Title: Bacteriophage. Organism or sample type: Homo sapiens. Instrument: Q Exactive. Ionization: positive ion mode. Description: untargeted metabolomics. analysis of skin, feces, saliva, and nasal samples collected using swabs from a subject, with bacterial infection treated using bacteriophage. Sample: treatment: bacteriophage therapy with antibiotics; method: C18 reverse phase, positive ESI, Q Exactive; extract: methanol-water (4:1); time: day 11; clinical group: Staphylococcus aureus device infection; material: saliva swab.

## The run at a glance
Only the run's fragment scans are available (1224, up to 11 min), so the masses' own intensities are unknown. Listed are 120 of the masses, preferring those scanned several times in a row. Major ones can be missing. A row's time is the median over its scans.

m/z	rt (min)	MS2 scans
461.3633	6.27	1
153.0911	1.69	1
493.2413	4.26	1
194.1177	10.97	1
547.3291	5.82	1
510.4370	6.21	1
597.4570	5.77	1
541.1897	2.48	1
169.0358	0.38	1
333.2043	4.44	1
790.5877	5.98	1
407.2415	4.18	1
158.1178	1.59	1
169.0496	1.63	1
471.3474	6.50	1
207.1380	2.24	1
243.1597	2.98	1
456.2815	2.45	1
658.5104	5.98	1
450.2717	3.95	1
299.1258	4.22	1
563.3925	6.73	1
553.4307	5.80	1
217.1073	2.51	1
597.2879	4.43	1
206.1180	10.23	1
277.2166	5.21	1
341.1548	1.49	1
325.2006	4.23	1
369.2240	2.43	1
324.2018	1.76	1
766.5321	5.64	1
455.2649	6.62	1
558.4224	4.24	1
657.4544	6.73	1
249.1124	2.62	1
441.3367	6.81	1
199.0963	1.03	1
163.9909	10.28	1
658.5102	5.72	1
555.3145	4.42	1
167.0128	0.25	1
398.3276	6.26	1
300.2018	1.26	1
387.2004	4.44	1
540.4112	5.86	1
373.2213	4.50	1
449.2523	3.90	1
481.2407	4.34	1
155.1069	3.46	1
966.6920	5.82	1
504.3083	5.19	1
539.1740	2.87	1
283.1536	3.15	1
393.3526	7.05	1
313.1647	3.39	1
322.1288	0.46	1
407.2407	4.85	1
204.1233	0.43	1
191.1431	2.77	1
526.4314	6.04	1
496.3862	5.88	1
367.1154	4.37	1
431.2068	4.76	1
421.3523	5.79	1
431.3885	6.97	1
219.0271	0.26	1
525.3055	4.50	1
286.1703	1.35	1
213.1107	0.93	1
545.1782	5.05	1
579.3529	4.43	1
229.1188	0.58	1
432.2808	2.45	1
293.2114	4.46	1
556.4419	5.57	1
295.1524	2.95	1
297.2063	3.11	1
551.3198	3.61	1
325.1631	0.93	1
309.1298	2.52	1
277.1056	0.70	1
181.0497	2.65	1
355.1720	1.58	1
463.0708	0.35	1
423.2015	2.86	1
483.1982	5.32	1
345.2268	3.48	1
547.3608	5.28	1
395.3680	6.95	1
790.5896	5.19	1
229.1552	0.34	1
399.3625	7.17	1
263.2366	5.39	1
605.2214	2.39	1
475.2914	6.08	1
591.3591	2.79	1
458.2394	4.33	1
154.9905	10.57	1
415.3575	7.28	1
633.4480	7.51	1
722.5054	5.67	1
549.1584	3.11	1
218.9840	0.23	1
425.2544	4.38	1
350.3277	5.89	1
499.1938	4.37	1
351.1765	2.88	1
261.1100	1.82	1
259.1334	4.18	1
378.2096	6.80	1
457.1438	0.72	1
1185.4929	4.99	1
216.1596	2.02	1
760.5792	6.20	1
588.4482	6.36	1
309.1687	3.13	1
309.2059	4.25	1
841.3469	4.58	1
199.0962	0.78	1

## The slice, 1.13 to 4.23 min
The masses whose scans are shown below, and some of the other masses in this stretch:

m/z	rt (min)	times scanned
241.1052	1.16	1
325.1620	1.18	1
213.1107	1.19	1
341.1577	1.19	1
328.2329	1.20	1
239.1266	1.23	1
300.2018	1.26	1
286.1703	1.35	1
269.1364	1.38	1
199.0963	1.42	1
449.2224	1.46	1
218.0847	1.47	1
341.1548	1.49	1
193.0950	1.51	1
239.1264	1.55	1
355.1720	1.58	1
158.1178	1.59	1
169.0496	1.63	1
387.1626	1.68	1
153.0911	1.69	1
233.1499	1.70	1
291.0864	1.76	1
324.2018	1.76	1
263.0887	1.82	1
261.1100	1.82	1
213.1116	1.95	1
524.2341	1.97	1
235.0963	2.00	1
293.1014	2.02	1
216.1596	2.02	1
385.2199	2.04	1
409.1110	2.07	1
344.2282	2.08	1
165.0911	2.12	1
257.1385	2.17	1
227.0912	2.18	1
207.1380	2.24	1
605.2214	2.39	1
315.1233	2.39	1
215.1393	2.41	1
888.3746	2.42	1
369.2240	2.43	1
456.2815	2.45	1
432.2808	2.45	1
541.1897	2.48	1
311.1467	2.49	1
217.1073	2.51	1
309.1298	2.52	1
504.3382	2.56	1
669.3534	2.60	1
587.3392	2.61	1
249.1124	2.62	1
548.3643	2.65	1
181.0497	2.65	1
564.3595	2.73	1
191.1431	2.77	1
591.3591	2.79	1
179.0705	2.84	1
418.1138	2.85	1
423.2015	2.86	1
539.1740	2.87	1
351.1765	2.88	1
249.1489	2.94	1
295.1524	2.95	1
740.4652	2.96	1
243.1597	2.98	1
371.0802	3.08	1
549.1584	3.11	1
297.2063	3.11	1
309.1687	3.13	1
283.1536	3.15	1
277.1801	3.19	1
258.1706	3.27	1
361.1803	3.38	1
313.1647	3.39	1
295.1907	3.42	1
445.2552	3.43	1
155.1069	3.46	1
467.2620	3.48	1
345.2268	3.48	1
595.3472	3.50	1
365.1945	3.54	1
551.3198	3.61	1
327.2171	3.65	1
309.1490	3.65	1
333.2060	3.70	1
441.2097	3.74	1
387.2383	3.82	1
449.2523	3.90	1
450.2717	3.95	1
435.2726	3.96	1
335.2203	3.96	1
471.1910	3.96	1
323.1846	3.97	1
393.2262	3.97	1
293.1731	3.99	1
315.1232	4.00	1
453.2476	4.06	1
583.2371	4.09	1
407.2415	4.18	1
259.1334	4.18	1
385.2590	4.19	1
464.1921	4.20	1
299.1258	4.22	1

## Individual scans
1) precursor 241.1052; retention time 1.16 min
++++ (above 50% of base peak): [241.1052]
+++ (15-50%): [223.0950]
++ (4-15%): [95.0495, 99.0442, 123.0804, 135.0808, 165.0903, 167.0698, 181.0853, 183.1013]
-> Tentative composition C10H18NaO5+.

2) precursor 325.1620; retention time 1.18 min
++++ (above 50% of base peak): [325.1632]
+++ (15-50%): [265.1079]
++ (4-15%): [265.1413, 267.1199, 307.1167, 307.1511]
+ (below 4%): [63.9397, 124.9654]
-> Tentative composition C15H26NaO6+. A better scan would help confirm this.

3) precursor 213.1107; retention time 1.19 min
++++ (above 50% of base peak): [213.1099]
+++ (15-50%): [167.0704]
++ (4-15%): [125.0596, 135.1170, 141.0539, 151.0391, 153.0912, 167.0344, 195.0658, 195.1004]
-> Tentative composition C9H18NaO4+. This spectrum alone may not be enough to confirm it.

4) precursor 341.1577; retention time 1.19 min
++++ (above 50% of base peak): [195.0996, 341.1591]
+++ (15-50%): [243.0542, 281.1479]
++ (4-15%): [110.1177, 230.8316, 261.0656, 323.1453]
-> Tentative composition C15H26NaO7+. A better scan would help confirm this.

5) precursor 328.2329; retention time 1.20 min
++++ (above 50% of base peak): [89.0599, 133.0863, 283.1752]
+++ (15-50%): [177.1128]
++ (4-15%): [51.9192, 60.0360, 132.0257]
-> [M+NH4]+ of C14H30O7; best candidate, uncertain: CCOCCOCCOCCOCCOCCOCCO. Likely class: Organooxygen compounds.
Candidates for C14H30O7 [M+NH4]+, with the chance of each:
CCOCCOCCOCCOCCOCCOCCO 0.63
other 0.37

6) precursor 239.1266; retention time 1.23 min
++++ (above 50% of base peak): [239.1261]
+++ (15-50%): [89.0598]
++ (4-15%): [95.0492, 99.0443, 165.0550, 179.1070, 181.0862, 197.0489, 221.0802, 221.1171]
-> C11H20NaO4+; most likely C11H20O4 as [M+Na]+. No structure assigned. A better scan would help confirm this.

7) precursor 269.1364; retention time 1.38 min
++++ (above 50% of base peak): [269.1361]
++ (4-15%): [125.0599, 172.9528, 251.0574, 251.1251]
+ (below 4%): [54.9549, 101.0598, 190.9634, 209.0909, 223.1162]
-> Tentative composition C12H22NaO5+. A better scan would help confirm this.

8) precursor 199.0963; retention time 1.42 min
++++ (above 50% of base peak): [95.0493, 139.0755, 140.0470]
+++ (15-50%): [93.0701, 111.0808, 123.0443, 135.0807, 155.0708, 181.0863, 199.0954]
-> C10H15O4+; most likely C10H14O4 as [M+H]+. No structure assigned. A better scan would help confirm this.

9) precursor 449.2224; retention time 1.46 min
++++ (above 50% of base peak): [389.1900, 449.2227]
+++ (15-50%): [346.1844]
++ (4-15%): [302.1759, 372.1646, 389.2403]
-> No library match. Tentative formulas, best first: C22H33N4O4S+, score 0.22.

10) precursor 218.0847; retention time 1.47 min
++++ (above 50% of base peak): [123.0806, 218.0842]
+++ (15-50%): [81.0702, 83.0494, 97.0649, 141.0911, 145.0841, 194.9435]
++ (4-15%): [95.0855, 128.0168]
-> Composition C9H16NO3S+; not identified further.

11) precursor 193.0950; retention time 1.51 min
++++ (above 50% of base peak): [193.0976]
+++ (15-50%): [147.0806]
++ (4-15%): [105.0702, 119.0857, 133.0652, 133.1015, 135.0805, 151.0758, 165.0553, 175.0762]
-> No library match. No formula scored well.

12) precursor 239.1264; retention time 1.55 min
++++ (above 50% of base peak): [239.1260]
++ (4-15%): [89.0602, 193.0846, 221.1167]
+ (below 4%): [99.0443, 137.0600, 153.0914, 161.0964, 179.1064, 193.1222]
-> C11H20NaO4+; most likely C11H20O4 as [M+Na]+. No structure assigned. A better scan would help confirm this.

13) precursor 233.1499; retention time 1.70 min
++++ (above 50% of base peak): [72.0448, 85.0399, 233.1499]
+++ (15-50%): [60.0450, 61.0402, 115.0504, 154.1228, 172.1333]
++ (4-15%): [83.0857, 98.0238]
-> Composition C10H21N2O4+; not identified further.

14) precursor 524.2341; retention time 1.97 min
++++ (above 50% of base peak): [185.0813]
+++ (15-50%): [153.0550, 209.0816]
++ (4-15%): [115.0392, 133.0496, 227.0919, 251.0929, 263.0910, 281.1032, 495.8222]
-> C22H38NO13+; most likely C22H34O13 as [M+NH4]+. No structure assigned.

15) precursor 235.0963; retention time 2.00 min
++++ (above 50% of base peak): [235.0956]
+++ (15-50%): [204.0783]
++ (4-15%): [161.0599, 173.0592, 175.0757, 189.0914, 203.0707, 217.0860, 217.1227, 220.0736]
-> Composition C13H15O4+; not identified further.

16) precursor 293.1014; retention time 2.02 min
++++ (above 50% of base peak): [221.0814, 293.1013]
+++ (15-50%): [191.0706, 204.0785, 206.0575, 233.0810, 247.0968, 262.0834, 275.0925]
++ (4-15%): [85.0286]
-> Ion C15H17O6+; neutral C15H16O6, RDBE 8; structure open.

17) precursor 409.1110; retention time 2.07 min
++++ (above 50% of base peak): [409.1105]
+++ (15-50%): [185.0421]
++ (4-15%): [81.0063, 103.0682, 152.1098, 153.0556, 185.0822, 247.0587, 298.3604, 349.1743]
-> Tentative composition C17H22NaO10+.

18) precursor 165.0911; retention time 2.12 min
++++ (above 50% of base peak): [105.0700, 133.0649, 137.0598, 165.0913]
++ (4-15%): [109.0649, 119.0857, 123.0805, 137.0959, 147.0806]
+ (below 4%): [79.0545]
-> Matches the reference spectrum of Isoeugenol. Formula C10H12O2, ion [M+H]+, structure c1(C=CC)ccc(O)c(OC)c1. (Benzenoids > Phenols)

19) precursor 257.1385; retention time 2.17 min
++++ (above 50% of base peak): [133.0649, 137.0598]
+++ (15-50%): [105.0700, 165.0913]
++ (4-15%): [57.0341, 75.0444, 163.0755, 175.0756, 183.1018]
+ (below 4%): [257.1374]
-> Composition C13H21O5+; not identified further. Likely class: Phenol ethers.

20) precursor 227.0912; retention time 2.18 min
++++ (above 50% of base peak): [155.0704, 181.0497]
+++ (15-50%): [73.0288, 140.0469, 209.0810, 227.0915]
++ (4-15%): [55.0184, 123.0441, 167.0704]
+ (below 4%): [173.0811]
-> Likely COc1cc(C(=O)CCO)cc(OC)c1O (C11H14O5, [M+H]+). Likely class: Organooxygen compounds.
Candidates for C11H14O5 [M+H]+, with the chance of each:
COc1cc(C(=O)CCO)cc(OC)c1O 0.73
other 0.27

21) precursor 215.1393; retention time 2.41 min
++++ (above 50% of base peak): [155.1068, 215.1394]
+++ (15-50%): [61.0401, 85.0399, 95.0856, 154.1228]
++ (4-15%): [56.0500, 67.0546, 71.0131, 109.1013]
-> [M+H]+ of C10H18N2O3; best candidate, uncertain: Dethiobiotin, CC1NC(=O)NC1CCCCCC(=O)O.
Candidates for C10H18N2O3 [M+H]+, with the chance of each:
Dethiobiotin, CC1NC(=O)NC1CCCCCC(=O)O 0.59
other 0.41

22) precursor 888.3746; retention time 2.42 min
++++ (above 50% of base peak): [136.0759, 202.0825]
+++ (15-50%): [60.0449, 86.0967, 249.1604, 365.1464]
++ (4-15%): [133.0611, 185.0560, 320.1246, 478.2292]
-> C39H54N9O15+; most likely C39H53N9O15 as [M+H]+. No structure assigned. Likely class: Peptidomimetics.

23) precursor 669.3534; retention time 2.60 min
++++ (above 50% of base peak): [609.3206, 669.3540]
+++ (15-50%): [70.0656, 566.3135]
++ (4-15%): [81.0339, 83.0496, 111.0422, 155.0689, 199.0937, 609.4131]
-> Tentatively Capreomycin, NCCCC(N)CC(=O)NCC1NC(=O)C(CO)NC(=O)C(N)CNC(=O)C(C2CCN=C(N)N2)NC(=O)C(=CNC(N)=O)NC1=O or a related isomer (C25H44N14O8, [M+H]+).

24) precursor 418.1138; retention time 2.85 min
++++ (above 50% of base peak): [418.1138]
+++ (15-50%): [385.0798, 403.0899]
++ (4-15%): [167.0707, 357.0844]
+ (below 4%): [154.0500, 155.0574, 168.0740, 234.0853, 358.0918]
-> Tentative composition C20H20NO9+.

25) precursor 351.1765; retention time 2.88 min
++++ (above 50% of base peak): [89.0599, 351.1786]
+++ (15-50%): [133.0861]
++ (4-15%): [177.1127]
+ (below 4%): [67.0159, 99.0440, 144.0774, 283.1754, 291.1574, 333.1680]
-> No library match. No formula scored well. Small ions: 133.0861 C6H13O3+, 89.0599 C4H9O2+.

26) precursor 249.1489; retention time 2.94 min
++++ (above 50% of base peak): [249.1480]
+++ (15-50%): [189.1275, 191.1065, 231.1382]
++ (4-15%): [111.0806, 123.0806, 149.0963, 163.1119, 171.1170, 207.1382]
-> Composition C15H21O3+; not identified further.

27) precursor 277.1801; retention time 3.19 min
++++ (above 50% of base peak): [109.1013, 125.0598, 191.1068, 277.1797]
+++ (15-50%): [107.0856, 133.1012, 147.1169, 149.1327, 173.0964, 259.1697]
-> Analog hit: Dihydroartemisinin | CC1CCC2C(C)C(O)OC3OC4(C)CCC1C32OO4 | [M+H-2H2O]+ | delta +28.0313 | +C2H4. Ion formula C17H25O3+. The scaffold is a hypothesis.

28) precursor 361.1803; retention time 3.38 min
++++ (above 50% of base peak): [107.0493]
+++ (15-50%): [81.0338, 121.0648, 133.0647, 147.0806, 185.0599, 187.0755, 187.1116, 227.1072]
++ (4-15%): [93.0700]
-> Formula only (level 4): ion C24H25O3+; adduct uncertain.

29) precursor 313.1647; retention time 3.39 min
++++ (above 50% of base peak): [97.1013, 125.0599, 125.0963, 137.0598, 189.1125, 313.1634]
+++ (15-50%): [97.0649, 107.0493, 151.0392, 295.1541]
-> Composition C16H25O6+; not identified further.

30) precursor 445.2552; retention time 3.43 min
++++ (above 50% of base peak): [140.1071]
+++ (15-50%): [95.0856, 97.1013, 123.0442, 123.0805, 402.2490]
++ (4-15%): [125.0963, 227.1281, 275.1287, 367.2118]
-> C21H37N2O8+; most likely C21H36N2O8 as [M+H]+. No structure assigned.

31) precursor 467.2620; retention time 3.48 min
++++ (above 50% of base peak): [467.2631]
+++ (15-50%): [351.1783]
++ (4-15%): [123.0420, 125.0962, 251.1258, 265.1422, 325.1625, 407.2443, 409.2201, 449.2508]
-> C23H40NaO8+; most likely C23H40O8 as [M+Na]+. No structure assigned.

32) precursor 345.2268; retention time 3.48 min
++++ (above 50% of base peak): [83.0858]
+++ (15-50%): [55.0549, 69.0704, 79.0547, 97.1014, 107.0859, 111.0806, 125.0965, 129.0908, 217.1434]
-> Tentative composition C18H33O6+.

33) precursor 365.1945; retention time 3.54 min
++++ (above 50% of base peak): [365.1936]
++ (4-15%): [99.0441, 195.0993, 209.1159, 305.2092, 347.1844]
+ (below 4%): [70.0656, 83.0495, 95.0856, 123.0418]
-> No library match. No formula scored well. Mass differences fit H2O to 347.1844. Small ions: 99.0441 C5H7O2+, 95.0856 C7H11+, 83.0495 C5H7O+, 70.0656 C4H8N+.

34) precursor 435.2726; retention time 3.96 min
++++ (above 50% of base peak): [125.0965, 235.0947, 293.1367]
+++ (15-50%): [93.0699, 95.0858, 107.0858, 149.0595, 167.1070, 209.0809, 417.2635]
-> Composition C25H39O6+; not identified further. A better scan would help confirm this.

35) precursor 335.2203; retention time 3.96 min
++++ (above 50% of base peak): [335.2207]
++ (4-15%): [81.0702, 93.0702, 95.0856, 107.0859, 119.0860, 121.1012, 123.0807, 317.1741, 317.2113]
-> Tentative composition C18H32NaO4+. Another ion of the same compound would help confirm this.

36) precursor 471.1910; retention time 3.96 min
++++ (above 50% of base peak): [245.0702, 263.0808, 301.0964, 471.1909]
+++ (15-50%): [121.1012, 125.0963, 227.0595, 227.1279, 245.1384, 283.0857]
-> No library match. Tentative formulas, best first: C19H37O9P2+, score 0.77; C24H33NaO6P+, score 0.12; C20H31N4O7S+, score 0.10. If right, neutral C19H36O9P2, [M+H]+. Small ions: 125.0963 C8H13O+, 121.1012 C9H13+.

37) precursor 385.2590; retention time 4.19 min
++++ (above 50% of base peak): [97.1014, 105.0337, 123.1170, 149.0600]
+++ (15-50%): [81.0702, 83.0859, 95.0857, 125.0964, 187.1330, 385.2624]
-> Tentative composition C21H37O6+.

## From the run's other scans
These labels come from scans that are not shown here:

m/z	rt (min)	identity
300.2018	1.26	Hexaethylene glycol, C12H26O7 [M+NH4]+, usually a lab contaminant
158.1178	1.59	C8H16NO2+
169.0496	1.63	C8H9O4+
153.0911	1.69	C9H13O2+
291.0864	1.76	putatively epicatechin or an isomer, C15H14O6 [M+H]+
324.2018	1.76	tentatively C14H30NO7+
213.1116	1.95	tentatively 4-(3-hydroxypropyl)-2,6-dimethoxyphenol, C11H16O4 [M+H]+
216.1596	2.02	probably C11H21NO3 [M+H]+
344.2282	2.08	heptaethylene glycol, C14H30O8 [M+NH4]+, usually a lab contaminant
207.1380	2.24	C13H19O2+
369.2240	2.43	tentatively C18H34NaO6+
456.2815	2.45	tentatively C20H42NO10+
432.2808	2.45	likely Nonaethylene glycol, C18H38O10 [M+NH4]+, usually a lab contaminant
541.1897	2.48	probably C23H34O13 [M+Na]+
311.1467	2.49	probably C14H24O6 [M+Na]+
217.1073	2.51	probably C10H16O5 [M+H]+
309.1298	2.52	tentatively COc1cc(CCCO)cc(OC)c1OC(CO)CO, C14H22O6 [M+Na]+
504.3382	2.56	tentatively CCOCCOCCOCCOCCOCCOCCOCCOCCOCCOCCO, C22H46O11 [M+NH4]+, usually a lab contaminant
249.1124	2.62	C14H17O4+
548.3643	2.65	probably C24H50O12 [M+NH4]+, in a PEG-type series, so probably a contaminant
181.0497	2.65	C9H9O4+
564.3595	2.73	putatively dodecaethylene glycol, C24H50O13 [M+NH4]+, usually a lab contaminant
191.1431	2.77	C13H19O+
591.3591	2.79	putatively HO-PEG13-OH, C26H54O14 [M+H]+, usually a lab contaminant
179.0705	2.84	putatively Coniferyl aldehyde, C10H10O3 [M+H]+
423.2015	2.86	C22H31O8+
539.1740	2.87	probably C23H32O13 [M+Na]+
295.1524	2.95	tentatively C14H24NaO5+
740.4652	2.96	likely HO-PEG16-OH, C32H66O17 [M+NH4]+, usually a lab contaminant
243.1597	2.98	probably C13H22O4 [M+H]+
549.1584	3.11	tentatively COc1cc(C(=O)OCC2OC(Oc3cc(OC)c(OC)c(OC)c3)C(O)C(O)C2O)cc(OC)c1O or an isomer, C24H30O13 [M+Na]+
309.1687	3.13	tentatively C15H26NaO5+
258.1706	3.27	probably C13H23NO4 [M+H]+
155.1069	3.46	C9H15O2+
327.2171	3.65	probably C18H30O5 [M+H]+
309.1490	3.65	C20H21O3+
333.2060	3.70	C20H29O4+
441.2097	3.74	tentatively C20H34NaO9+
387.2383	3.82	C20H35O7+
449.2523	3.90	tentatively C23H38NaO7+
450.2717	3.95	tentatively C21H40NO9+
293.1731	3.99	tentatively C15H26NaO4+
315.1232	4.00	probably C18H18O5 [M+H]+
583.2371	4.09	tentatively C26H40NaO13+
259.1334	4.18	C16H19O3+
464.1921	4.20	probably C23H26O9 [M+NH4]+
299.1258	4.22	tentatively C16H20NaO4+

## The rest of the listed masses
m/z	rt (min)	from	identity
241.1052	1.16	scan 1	tentatively C10H18NaO5+
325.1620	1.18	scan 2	tentatively C15H26NaO6+
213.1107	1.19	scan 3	tentatively C9H18NaO4+
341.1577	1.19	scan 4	tentatively C15H26NaO7+
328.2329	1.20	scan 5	tentatively CCOCCOCCOCCOCCOCCOCCO, C14H30O7 [M+NH4]+, usually a lab contaminant
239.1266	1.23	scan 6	probably C11H20O4 [M+Na]+
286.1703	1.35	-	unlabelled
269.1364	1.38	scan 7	tentatively C12H22NaO5+
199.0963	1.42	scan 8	probably C10H14O4 [M+H]+
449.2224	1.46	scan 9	unlabelled
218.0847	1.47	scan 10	C9H16NO3S+
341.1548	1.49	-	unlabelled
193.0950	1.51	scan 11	unlabelled
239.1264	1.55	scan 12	probably C11H20O4 [M+Na]+
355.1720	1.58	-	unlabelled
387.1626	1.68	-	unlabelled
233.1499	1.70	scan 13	C10H21N2O4+
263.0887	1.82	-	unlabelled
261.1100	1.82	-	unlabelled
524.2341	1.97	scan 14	probably C22H34O13 [M+NH4]+
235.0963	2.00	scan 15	C13H15O4+
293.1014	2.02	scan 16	C15H17O6+
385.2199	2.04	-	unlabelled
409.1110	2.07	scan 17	tentatively C17H22NaO10+
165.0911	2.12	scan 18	putatively Isoeugenol, C10H12O2 [M+H]+
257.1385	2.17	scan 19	C13H21O5+
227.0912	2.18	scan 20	likely COc1cc(C(=O)CCO)cc(OC)c1O, C11H14O5 [M+H]+
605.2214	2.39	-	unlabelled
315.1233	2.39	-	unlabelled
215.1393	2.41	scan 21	tentatively Dethiobiotin, C10H18N2O3 [M+H]+
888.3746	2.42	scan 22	probably C39H53N9O15 [M+H]+
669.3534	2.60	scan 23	tentatively Capreomycin or an isomer, C25H44N14O8 [M+H]+
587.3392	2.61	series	probably an ethoxylated polymer, one of a series with steps of C2H4O
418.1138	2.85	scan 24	tentatively C20H20NO9+
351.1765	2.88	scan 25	unlabelled
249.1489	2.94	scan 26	C15H21O3+
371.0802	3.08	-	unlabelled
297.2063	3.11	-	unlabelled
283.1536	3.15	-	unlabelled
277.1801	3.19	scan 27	C17H25O3+
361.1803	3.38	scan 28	C24H25O3+
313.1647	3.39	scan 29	C16H25O6+
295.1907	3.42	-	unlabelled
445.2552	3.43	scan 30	probably C21H36N2O8 [M+H]+
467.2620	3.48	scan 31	probably C23H40O8 [M+Na]+
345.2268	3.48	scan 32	tentatively C18H33O6+
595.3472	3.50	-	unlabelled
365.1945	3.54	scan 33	unlabelled
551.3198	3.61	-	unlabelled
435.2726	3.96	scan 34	probably C25H39O6+
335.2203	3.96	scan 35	tentatively C18H32NaO4+
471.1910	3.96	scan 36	unlabelled
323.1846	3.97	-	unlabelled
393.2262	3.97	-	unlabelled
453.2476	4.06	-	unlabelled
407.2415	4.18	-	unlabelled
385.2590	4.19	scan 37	tentatively C21H37O6+